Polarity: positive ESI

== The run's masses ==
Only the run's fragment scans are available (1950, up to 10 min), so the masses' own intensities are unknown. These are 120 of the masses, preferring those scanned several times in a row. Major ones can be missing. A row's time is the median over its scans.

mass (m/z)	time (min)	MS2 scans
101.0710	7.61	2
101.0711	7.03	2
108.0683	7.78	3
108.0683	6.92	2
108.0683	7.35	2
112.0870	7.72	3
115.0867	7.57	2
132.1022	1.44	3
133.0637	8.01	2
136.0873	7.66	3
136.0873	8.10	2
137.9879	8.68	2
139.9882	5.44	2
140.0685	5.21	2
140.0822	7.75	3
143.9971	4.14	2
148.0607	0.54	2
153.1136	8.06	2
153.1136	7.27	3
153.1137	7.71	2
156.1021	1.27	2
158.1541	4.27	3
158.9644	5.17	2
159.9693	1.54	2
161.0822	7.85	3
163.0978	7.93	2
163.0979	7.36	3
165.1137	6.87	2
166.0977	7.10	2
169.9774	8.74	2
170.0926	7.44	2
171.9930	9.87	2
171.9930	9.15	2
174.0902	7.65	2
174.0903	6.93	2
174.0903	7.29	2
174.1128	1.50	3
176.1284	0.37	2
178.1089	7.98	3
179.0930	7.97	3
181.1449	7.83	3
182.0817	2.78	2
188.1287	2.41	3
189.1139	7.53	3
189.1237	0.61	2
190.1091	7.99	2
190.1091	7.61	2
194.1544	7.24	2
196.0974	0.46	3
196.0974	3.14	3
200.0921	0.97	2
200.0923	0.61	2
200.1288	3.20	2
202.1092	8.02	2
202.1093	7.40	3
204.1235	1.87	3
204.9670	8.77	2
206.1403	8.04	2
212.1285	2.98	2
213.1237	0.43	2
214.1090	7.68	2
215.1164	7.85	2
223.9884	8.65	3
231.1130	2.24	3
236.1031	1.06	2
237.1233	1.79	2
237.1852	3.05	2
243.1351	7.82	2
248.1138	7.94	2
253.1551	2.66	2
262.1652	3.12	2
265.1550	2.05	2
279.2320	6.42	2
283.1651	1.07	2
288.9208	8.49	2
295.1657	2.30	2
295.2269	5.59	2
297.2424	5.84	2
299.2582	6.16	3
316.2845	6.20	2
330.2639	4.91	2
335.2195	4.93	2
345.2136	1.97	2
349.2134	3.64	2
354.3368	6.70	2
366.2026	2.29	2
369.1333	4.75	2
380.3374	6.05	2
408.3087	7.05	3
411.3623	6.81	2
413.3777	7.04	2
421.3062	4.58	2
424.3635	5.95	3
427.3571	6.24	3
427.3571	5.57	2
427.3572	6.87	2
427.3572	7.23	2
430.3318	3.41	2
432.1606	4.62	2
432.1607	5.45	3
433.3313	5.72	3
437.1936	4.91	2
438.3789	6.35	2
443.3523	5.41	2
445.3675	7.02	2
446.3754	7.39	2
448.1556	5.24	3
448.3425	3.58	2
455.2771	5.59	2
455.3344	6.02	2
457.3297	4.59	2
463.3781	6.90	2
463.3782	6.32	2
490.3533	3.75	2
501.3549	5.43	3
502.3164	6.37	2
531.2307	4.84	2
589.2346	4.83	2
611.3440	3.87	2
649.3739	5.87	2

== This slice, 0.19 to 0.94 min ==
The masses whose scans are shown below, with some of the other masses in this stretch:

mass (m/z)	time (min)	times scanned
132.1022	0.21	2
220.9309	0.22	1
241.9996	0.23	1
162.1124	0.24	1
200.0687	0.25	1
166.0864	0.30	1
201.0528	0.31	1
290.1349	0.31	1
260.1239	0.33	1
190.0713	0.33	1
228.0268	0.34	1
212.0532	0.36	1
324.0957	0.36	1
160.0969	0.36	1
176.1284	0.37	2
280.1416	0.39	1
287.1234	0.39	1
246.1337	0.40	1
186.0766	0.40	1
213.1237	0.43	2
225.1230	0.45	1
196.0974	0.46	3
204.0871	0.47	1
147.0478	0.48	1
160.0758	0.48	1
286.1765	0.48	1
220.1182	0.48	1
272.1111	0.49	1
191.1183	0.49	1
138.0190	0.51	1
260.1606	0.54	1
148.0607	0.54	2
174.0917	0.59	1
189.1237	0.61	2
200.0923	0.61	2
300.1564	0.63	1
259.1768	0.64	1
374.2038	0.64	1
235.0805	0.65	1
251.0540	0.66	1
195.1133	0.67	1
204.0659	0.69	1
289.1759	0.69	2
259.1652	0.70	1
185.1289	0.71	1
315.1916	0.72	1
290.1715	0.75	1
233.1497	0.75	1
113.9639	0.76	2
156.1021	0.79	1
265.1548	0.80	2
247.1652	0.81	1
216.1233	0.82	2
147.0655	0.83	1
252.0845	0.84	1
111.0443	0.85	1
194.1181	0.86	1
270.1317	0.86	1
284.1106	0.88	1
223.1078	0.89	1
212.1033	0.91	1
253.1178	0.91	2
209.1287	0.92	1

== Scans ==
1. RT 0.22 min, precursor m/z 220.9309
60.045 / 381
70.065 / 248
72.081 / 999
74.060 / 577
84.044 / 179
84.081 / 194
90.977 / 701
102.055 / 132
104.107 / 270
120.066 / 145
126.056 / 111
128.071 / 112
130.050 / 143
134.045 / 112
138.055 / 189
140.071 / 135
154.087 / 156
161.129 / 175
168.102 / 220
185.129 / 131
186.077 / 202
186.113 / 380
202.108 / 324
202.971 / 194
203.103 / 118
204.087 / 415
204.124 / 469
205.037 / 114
No formula scored well. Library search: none.

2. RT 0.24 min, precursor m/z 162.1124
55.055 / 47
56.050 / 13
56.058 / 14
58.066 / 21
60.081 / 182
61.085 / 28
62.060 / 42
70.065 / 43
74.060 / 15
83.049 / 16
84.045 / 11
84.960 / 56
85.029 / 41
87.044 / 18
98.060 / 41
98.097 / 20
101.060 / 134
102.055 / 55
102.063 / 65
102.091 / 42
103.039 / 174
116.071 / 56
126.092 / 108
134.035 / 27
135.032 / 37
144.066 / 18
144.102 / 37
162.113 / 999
Composition C7H16NO3+; not identified further. (p = 1.00).
Peak assignments:
  162.113 C7H16NO3+ (precursor)
  144.102 C7H14NO2+ (H2O lost)
  126.092 C7H12NO+ (2 H2O lost)
  116.071 C5H10NO2+ (C2H6O lost)
  103.039 C4H7O3+ (C3H9N lost)
  102.091 C5H12NO+ (C2H4O2 lost)
  102.055 C4H8NO2+ (C3H8O lost)
  101.060 C5H9O2+ (C2H7NO lost)
  98.097 C6H12N+ (CH2O2 + H2O lost)
  98.060 C5H8NO+
  87.044 C4H7O2+ (C3H9NO lost)
  85.029 C4H5O2+
  84.045 C4H6NO+
  83.049 C5H7O+
  74.060 C3H8NO+ (C4H8O2 lost)
  70.065 C4H8N+ (C3H8O3 lost)
  62.060 C2H8NO+
  60.081 C3H10N+
  58.066 C3H8N+
  56.050 C3H6N+
  55.055 C4H7+

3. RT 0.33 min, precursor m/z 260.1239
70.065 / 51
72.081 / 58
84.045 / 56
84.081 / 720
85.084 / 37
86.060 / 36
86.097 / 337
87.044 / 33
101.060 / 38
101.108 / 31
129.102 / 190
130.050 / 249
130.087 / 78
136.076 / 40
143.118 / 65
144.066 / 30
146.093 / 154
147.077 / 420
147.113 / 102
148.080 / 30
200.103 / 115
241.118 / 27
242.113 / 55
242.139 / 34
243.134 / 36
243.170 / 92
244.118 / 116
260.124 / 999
Likely formula C10H17N3O5 ([M+H]+, ion C10H18N3O5+). (p = 0.97).
Peak assignments:
  260.124 C10H18N3O5+ (precursor)
  200.103 C8H14N3O3+ (C2H4O2 lost)
  147.113 C6H15N2O2+
  147.077 C5H11N2O3+
  146.093 C5H12N3O2+
  144.066 C6H10NO3+
  143.118 C7H15N2O+
  136.076 C8H10NO+
  130.087 C6H12NO2+
  130.050 C5H8NO3+
  129.102 C6H13N2O+
  101.108 C5H13N2+
  101.060 C5H9O2+
  87.044 C4H7O2+
  86.097 C5H12N+
  86.060 C4H8NO+
  84.081 C5H10N+
  84.045 C4H6NO+
  72.081 C4H10N+
  70.065 C4H8N+

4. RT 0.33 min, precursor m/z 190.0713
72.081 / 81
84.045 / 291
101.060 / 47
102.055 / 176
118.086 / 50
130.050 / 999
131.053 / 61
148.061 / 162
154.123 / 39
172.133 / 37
N-acetyl-dl-glutamic acid, C7H11NO5, [M+H]+, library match (level 2). SMILES CC(=O)NC(CCC(=O)O)C(=O)O.
Peak assignments:
  148.061 C5H10NO4+ (C2H2O lost)
  130.050 C5H8NO3+ (piece *CC(NC(C)=O)C(=O)O)
  118.086 C5H12NO2+ (C2O3 lost)
  102.055 C4H8NO2+ (C3H4O3 lost)
  101.060 C5H9O2+ (C2H3NO3 lost)
  84.045 C4H6NO+
  72.081 C4H10N+

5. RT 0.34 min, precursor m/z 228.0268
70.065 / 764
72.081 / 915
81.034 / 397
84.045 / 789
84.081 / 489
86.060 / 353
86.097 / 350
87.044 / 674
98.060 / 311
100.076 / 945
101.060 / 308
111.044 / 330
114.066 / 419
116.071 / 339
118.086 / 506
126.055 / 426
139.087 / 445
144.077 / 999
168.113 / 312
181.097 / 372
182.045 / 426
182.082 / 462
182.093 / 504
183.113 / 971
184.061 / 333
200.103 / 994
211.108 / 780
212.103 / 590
Appears at about the same time as scan 4, and together they fit one molecule, C7H11NO5, as [M+H]+ there and [M+K]+ here. That would make the ion C7H11KNO5+.

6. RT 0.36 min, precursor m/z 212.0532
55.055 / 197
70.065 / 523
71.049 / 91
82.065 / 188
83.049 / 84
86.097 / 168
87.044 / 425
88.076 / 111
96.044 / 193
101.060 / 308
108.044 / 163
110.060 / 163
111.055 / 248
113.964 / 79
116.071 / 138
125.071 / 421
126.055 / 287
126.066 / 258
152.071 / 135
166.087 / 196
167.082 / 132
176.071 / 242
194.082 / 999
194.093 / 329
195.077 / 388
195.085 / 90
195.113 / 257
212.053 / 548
Comes out with scan 4, and the two masses fit one molecule, C7H11NO5, as [M+H]+ there and [M+Na]+ here. That would make the ion C7H11NNaO5+.

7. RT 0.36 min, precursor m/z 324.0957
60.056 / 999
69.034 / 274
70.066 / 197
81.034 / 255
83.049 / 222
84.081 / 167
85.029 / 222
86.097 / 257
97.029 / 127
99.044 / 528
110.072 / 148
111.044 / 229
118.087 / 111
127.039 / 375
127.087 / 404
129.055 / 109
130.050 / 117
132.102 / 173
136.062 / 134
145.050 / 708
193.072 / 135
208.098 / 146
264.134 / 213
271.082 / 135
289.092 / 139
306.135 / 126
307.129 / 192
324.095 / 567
Fragments with one fitting formula: 145.050 C6H9O4+, 136.062 C5H6N5+, 132.102 C6H14NO2+, 130.050 C5H8NO3+, 129.055 C6H9O3+, 127.087 C6H11N2O+, 127.039 C6H7O3+, 118.087 C5H12NO2+, 111.044 C6H7O2+, 110.072 C5H8N3+, 99.044 C5H7O2+, 97.029 C5H5O2+, 86.097 C5H12N+, 85.029 C4H5O2+, 84.081 C5H10N+, 83.049 C5H7O+, 81.034 C5H5O+, 70.066 C4H8N+, 69.034 C4H5O+. Often a marker: 86.097 (leucine or isoleucine immonium), 84.081 (lysine or pipecolate immonium), 70.066 (proline immonium); isomers are possible. Candidate ion formulas, none certain: C10H19N3O7P+, score 0.30. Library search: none.

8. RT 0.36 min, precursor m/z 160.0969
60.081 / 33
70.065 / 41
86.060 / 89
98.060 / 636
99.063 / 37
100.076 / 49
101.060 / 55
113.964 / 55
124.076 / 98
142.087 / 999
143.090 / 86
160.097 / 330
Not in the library, but it fragments like N-methyldeoxynojirimycin (CN1CC(O)C(O)C(O)C1CO) offset by -18.0106 = -H2O. That gives C7H14NO3+. The link is tentative.
Peak assignments:
  160.097 C7H14NO3+ (precursor)
  142.087 C7H12NO2+ (H2O lost)
  124.076 C7H10NO+ (2 H2O lost)
  100.076 C5H10NO+ (C2H4O2 lost)
  98.060 C5H8NO+ (C2H6O2 lost)
  86.060 C4H8NO+ (C3H6O2 lost)
  70.065 C4H8N+ (C3H6O3 lost)

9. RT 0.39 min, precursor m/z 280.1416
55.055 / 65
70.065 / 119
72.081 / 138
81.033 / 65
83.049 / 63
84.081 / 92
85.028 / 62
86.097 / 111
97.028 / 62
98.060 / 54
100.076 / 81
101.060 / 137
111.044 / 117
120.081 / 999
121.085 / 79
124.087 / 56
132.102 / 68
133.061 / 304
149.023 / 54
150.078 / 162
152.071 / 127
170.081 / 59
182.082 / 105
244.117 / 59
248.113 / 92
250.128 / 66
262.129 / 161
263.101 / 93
Fragments with one fitting formula: 150.078 C6H8N5+, 132.102 C6H14NO2+, 124.087 C6H10N3+, 120.081 C8H10N+, 101.060 C5H9O2+, 100.076 C5H10NO+, 98.060 C5H8NO+, 86.097 C5H12N+, 85.028 C4H5O2+, 84.081 C5H10N+, 83.049 C5H7O+, 81.033 C5H5O+, 72.081 C4H10N+, 70.065 C4H8N+, 55.055 C4H7+. Often a marker: 120.081 (phenylalanine immonium); isomers are possible. No formula scored well. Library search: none.

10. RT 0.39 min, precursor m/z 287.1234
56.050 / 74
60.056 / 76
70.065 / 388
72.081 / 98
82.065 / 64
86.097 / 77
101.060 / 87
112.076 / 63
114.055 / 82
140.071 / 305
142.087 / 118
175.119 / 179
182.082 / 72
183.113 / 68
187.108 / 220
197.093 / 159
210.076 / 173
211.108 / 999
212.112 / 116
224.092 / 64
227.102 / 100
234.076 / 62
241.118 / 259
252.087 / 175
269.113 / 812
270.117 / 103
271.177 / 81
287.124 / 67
Likely formula C12H18N2O6 ([M+H]+, ion C12H19N2O6+). (p = 0.79).
Peak assignments:
  287.124 C12H19N2O6+ (precursor)
  269.113 C12H17N2O5+ (H2O lost)
  252.087 C12H14NO5+ (H2O + NH3 lost)
  241.118 C11H17N2O4+ (CH2O2 lost)
  234.076 C12H12NO4+ (2 H2O + NH3 lost)
  227.102 C10H15N2O4+ (C2H4O2 lost)
  224.092 C11H14NO4+ (CH5NO2 lost)
  211.108 C10H15N2O3+ (C2H4O3 lost)
  210.076 C10H12NO4+ (C2H7NO2 lost)
  197.093 C9H13N2O3+ (C3H6O3 lost)
  187.108 C8H15N2O3+
  183.113 C9H15N2O2+
  182.082 C9H12NO3+
  142.087 C7H12NO2+
  140.071 C7H10NO2+
  114.055 C5H8NO2+
  112.076 C6H10NO+
  101.060 C5H9O2+
  86.097 C5H12N+
  82.065 C5H8N+
  72.081 C4H10N+
  70.065 C4H8N+
  56.050 C3H6N+

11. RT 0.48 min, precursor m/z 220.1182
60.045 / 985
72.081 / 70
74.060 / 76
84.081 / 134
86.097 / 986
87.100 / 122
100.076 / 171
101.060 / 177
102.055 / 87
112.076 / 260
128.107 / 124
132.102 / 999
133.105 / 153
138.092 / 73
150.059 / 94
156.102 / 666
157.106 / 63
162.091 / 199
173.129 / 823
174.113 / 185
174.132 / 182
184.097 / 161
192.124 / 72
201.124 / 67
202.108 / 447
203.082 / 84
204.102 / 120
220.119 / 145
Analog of Ser-Ile (CCC(C)C(NC(=O)C(N)CO)C(=O)O); mass difference +0.9840, +O -HN. Formula C9H17NO5, [M+H]+. Treat the relationship as a lead only.
Peak assignments:
  220.119 C9H18NO5+ (precursor)
  202.108 C9H16NO4+ (H2O lost)
  174.113 C8H16NO3+ (CH2O2 lost)
  156.102 C8H14NO2+ (CH2O2 + H2O lost)
  132.102 C6H14NO2+ (C3H4O3 lost)
  128.107 C7H14NO+ (C2H4O4 lost)
  102.055 C4H8NO2+
  101.060 C5H9O2+
  100.076 C5H10NO+
  86.097 C5H12N+
  84.081 C5H10N+
  74.060 C3H8NO+
  72.081 C4H10N+
  60.045 C2H6NO+

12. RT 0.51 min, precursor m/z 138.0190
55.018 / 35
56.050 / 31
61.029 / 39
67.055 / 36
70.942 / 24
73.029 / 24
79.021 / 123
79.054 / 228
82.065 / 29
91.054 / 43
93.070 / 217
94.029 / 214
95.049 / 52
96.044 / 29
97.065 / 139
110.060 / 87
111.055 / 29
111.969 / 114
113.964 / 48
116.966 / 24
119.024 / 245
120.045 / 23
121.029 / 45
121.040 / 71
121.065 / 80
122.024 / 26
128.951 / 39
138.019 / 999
Neutral losses: CO2 to 94.029. Fragments with one fitting formula: 94.029 C5H4NO+, 73.029 C3H5O2+, 61.029 C2H5O2+, 55.018 C3H3O+. No formula scored well. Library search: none.

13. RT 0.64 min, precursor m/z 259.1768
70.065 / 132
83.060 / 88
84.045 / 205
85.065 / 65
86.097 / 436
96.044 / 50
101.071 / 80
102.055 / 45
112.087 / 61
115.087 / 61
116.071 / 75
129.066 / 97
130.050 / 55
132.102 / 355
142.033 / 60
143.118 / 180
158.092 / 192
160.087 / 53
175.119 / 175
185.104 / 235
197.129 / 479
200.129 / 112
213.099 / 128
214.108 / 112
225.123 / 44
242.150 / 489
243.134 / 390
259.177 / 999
Likely formula C11H22N4O3 ([M+H]+, ion C11H23N4O3+). (p = 0.89).
Peak assignments:
  259.177 C11H23N4O3+ (precursor)
  242.150 C11H20N3O3+ (NH3 lost)
  200.129 C10H18NO3+ (CH5N3 lost)
  197.129 C10H17N2O2+ (CH6N2O lost)
  185.104 C7H13N4O2+ (C4H10O lost)
  175.119 C6H15N4O2+ (C5H8O lost)
  160.087 C9H10N3+
  158.092 C6H12N3O2+
  143.118 C7H15N2O+
  132.102 C6H14NO2+
  130.050 C5H8NO3+
  129.066 C5H9N2O2+
  116.071 C5H10NO2+
  115.087 C5H11N2O+
  112.087 C5H10N3+
  102.055 C4H8NO2+
  101.071 C4H9N2O+
  96.044 C5H6NO+
  86.097 C5H12N+
  85.065 C5H9O+
  84.045 C4H6NO+
  83.060 C4H7N2+
  70.065 C4H8N+

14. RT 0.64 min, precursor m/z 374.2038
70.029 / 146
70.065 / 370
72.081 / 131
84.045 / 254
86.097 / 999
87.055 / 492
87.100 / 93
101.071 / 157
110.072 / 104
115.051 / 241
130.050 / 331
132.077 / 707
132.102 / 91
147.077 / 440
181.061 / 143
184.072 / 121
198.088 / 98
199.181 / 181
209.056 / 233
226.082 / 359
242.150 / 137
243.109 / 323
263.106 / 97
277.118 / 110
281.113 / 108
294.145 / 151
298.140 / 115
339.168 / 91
Likely formula C15H27N5O6 ([M+H]+, ion C15H28N5O6+). (p = 0.95).
Peak assignments:
  339.168 C15H23N4O5+ (H2O + NH3 lost)
  298.140 C13H20N3O5+ (C2H8N2O lost)
  294.145 C14H20N3O4+
  281.113 C13H17N2O5+
  277.118 C14H17N2O4+
  243.109 C9H15N4O4+
  242.150 C11H20N3O3+
  226.082 C9H12N3O4+
  199.181 C11H23N2O+
  198.088 C8H12N3O3+
  181.061 C8H9N2O3+
  147.077 C5H11N2O3+
  132.102 C6H14NO2+
  132.077 C4H10N3O2+
  130.050 C5H8NO3+
  115.051 C4H7N2O2+
  110.072 C5H8N3+
  101.071 C4H9N2O+
  87.055 C3H7N2O+
  86.097 C5H12N+
  84.045 C4H6NO+
  72.081 C4H10N+
  70.065 C4H8N+
  70.029 C3H4NO+
Structure candidates for C15H27N5O6 [M+H]+, most likely first:
  8% Asn-Gln-Ile, CCC(C)C(NC(=O)C(CCC(N)=O)NC(=O)C(N)CC(N)=O)C(=O)O
  7% Asn-Gln-Leu, CC(C)CC(NC(=O)C(CCC(N)=O)NC(=O)C(N)CC(N)=O)C(=O)O
  85% other

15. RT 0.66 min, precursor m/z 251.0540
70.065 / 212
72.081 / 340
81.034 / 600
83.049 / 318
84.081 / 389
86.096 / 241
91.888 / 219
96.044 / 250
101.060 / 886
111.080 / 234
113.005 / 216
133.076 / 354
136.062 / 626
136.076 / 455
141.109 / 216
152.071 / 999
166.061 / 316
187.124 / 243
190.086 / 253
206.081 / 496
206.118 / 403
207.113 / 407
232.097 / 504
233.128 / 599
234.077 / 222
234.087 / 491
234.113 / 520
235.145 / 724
Ion formula probably C8H12KN4O3+. Another ion of the same compound would help confirm this.

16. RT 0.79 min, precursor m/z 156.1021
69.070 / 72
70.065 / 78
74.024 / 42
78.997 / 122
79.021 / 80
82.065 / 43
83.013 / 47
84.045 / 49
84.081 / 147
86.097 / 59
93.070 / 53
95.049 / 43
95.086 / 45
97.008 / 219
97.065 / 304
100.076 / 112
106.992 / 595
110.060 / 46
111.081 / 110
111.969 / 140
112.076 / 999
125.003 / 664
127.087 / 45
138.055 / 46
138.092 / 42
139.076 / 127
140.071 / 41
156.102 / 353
Composition C8H14NO2+; not identified further. (p = 0.97).
Peak assignments:
  156.102 C8H14NO2+ (precursor)
  140.071 C7H10NO2+ (CH4 lost)
  139.076 C8H11O2+ (NH3 lost)
  138.092 C8H12NO+ (H2O lost)
  112.076 C6H10NO+ (C2H4O lost)
  111.081 C7H11O+ (CH3NO lost)
  110.060 C6H8NO+ (C2H6O lost)
  100.076 C5H10NO+ (C3H4O lost)
  97.065 C6H9O+ (C2H5NO lost)
  95.086 C7H11+ (CH3NO2 lost)
  95.049 C6H7O+ (C2H7NO lost)
  93.070 C7H9+ (CH5NO2 lost)
  86.097 C5H12N+ (C3H2O2 lost)
  84.081 C5H10N+ (C3H4O2 lost)
  84.045 C4H6NO+ (C4H8O lost)
  83.013 C4H3O2+ (C4H11N lost)
  82.065 C5H8N+ (C3H6O2 lost)
  74.024 C2H4NO2+ (C6H10 lost)
  70.065 C4H8N+ (C4H6O2 lost)
  69.070 C5H9+ (C3H5NO2 lost)
Structure candidates for C8H13NO2 [M+H]+, most likely first:
  7% 2-(7-oxoazepan-2-yl)acetaldehyde, O=CCC1CCCCC(=O)N1
  4% 2-[(2S,4S)-4-methyl-6-oxopiperidin-2-yl]acetaldehyde, CC1CC(=O)NC(CC=O)C1
  89% other

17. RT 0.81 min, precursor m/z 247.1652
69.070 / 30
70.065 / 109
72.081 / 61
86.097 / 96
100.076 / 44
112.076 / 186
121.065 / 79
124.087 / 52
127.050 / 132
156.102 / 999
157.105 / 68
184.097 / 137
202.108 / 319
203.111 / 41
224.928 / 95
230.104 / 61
Composition C11H23N2O4+; not identified further. (p = 0.98).
Peak assignments:
  202.108 C9H16NO4+ (C2H7N lost)
  184.097 C9H14NO3+
  156.102 C8H14NO2+ (C3H9NO2 lost)
  127.050 C5H7N2O2+
  121.065 C8H9O+
  112.076 C6H10NO+
  100.076 C5H10NO+
  86.097 C5H12N+
  72.081 C4H10N+
  70.065 C4H8N+

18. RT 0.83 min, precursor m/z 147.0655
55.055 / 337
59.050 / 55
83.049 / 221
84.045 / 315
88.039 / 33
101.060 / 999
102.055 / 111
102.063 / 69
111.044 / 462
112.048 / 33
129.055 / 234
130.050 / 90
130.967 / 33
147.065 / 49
[M+H]+, C6H10O4, O=C(O)CCCCC(=O)O, adipic acid [level 2].
Peak assignments:
  147.065 C6H11O4+ (precursor)
  129.055 C6H9O3+ (H2O lost)
  111.044 C6H7O2+ (2 H2O lost)
  101.060 C5H9O2+ (CH2O2 lost)
  83.049 C5H7O+ (CH2O2 + H2O lost)
  59.050 C3H7O+ (C3H4O3 lost)
  55.055 C4H7+ (C2H4O4 lost)

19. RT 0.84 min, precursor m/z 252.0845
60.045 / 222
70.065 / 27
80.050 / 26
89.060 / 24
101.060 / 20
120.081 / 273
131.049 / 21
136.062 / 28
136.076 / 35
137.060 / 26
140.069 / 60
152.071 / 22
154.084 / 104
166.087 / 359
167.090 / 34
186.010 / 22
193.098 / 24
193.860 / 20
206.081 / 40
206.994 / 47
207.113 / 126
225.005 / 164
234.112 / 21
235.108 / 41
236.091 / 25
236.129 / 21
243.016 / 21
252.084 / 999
Composition C10H15NNaO5+; not identified further. Another ion of the same compound would help confirm this. (p = 0.98).
Peak assignments:
  252.084 C10H15NNaO5+ (precursor)
  166.087 C9H12NO2+ (CH3NaO3 lost)
  154.084 C6H13NNaO2+ (C4H2O3 lost)
  152.071 C8H10NO2+
  140.069 C5H11NNaO2+
  137.060 C8H9O2+
  136.076 C8H10NO+
  131.049 C9H7O+
  120.081 C8H10N+
  101.060 C5H9O2+
  89.060 C4H9O2+
  80.050 C5H6N+
  70.065 C4H8N+
  60.045 C2H6NO+

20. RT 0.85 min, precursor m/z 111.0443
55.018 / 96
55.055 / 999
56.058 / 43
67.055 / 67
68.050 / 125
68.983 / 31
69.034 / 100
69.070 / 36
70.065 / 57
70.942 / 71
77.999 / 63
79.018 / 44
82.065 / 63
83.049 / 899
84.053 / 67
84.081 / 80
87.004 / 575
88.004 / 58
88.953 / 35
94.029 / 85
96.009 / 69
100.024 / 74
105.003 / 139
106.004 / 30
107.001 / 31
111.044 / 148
Elutes with scan 18, and the two masses fit one molecule, C6H10O4, as [M+H]+ there and [M+H-2H2O]+ here. So this ion is probably C6H7O2+.
Peak assignments:
  111.044 C6H7O2+ (precursor)
  83.049 C5H7O+ (CO lost)
  79.018 C5H3O+ (CH4O lost)
  69.034 C4H5O+ (C2H2O lost)
  67.055 C5H7+ (CO2 lost)
  55.055 C4H7+ (C2O2 lost)
  55.018 C3H3O+ (C3H4O lost)

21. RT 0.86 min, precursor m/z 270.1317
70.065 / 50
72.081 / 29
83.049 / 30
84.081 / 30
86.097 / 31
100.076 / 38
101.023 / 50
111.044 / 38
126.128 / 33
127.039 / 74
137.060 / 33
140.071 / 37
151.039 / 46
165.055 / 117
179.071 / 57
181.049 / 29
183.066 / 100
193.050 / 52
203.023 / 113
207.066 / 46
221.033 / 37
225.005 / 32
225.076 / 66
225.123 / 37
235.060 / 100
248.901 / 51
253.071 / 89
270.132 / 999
Likely formula C11H21NO5 ([M+Na]+, ion C11H21NNaO5+). Another ion of the same compound would help confirm this. (p = 0.91).
Peak assignments:
  270.132 C11H21NNaO5+ (precursor)
  183.066 C9H11O4+
  179.071 C10H11O3+
  165.055 C9H9O3+
  151.039 C8H7O3+
  140.071 C7H10NO2+
  137.060 C8H9O2+
  127.039 C6H7O3+
  126.128 C8H16N+
  111.044 C6H7O2+
  101.023 C4H5O3+
  100.076 C5H10NO+
  86.097 C5H12N+
  84.081 C5H10N+
  83.049 C5H7O+
  72.081 C4H10N+
  70.065 C4H8N+

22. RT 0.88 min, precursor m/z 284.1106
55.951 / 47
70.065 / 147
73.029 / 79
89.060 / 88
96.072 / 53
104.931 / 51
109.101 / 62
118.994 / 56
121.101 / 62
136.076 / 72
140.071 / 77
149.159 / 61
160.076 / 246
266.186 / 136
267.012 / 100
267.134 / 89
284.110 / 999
Composition C11H19NNaO6+; not identified further. Another ion of the same compound would help confirm this. (p = 0.96).
Peak assignments:
  284.110 C11H19NNaO6+ (precursor)
  160.076 C10H10NO+
  140.071 C7H10NO2+
  136.076 C8H10NO+
  121.101 C9H13+
  109.101 C8H13+
  89.060 C4H9O2+
  73.029 C3H5O2+
  70.065 C4H8N+

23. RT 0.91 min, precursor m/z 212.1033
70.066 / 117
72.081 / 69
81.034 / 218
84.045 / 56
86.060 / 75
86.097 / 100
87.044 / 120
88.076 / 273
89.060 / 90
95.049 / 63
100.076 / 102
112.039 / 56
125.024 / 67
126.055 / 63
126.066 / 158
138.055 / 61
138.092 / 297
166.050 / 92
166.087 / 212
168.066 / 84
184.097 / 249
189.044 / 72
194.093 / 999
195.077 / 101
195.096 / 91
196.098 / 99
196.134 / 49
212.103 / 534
Composition C9H14N3O3+; not identified further. (p = 0.99).
Peak assignments:
  212.103 C9H14N3O3+ (precursor)
  195.077 C9H11N2O3+ (NH3 lost)
  194.093 C9H12N3O2+ (H2O lost)
  168.066 C8H10NO3+ (CH4N2 lost)
  166.050 C8H8NO3+ (CH6N2 lost)
  138.092 C8H12NO+ (CH2N2O2 lost)
  138.055 C7H8NO2+ (C2H6N2O lost)
  126.066 C5H8N3O+ (C4H6O2 lost)
  126.055 C6H8NO2+ (C3H6N2O lost)
  125.024 C6H5O3+ (C3H9N3 lost)
  112.039 C5H6NO2+
  100.076 C5H10NO+
  95.049 C6H7O+
  89.060 C4H9O2+
  88.076 C4H10NO+
  87.044 C4H7O2+
  86.097 C5H12N+
  86.060 C4H8NO+
  84.045 C4H6NO+
  81.034 C5H5O+
  72.081 C4H10N+
  70.066 C4H8N+

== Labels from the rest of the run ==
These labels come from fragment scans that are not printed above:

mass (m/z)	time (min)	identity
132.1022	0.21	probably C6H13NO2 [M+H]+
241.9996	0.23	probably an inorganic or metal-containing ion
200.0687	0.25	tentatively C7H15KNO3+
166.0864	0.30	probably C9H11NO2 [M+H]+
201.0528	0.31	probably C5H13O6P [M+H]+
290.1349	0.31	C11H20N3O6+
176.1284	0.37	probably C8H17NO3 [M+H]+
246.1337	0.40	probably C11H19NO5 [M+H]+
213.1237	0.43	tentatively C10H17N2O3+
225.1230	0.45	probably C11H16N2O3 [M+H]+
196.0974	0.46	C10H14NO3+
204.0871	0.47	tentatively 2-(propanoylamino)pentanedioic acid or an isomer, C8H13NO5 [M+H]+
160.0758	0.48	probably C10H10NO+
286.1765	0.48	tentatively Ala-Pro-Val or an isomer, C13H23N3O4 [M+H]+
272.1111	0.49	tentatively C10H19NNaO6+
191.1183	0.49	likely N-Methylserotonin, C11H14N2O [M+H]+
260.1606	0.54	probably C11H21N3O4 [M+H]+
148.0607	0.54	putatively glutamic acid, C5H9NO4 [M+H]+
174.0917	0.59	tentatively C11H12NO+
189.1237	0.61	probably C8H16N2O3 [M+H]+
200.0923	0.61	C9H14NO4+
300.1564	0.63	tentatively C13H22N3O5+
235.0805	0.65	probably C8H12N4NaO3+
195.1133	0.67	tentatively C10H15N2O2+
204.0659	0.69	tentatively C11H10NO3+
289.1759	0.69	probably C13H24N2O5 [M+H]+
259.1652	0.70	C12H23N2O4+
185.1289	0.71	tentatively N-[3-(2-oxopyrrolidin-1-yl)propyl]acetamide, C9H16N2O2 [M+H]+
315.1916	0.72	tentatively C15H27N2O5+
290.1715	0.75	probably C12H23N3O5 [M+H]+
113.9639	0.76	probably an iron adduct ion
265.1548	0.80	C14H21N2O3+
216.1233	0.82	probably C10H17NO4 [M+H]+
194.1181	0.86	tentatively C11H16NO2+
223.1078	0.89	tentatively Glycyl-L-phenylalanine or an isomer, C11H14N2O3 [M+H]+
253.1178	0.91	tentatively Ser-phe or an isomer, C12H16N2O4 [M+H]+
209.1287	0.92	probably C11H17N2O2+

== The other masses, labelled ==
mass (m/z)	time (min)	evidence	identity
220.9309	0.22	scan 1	unassigned
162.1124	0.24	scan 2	C7H16NO3+
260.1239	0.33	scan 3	probably C10H17N3O5 [M+H]+
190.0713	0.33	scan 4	putatively N-acetyl-dl-glutamic acid, C7H11NO5 [M+H]+
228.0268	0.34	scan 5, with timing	probably [M+K]+ of the molecule that gives 190.0713 (putatively N-acetyl-dl-glutamic acid)
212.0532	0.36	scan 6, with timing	probably [M+Na]+ of the molecule that gives 190.0713 (putatively N-acetyl-dl-glutamic acid)
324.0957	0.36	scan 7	unassigned
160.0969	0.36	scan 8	C7H14NO3+
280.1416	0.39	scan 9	unassigned
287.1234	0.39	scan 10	probably C12H18N2O6 [M+H]+
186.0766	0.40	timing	probably [M+H-H2O]+ of the molecule that gives 204.0871 (tentatively 2-(propanoylamino)pentanedioic acid or an isomer)
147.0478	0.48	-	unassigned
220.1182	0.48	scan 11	probably C9H17NO5 [M+H]+
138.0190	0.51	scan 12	unassigned
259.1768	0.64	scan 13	probably C11H22N4O3 [M+H]+
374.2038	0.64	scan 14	probably C15H27N5O6 [M+H]+
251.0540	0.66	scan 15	tentatively C8H12KN4O3+
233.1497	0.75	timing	probably [M+NH4]+ of the molecule that gives 216.1233 (C10H17NO4)
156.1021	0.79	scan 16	C8H14NO2+
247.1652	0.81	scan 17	C11H23N2O4+
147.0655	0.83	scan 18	putatively adipic acid, C6H10O4 [M+H]+
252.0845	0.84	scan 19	probably C10H15NNaO5+
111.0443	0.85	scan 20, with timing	probably [M+H-2H2O]+ of the molecule that gives 147.0655 (putatively adipic acid)
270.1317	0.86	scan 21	probably C11H21NO5 [M+Na]+
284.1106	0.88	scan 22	probably C11H19NNaO6+
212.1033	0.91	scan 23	C9H14N3O3+

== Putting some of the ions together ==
- At 0.33 min, 3 masses probably come from one molecule, putatively N-acetyl-dl-glutamic acid (C7H11NO5): 190.0713 [M+H]+, 212.0532 [M+Na]+ and 228.0268 [M+K]+.
- At 0.47 min, 2 masses probably come from one molecule, tentatively 2-(propanoylamino)pentanedioic acid or an isomer (C8H13NO5): 204.0871 [M+H]+ and 186.0766 [M+H-H2O]+.
- At 0.82 min, 2 masses probably come from one molecule, C10H17NO4: 216.1233 [M+H]+ and 233.1497 [M+NH4]+.
- At 0.83 min, 2 masses probably come from one molecule, putatively adipic acid (C6H10O4): 147.0655 [M+H]+ and 111.0443 [M+H-2H2O]+.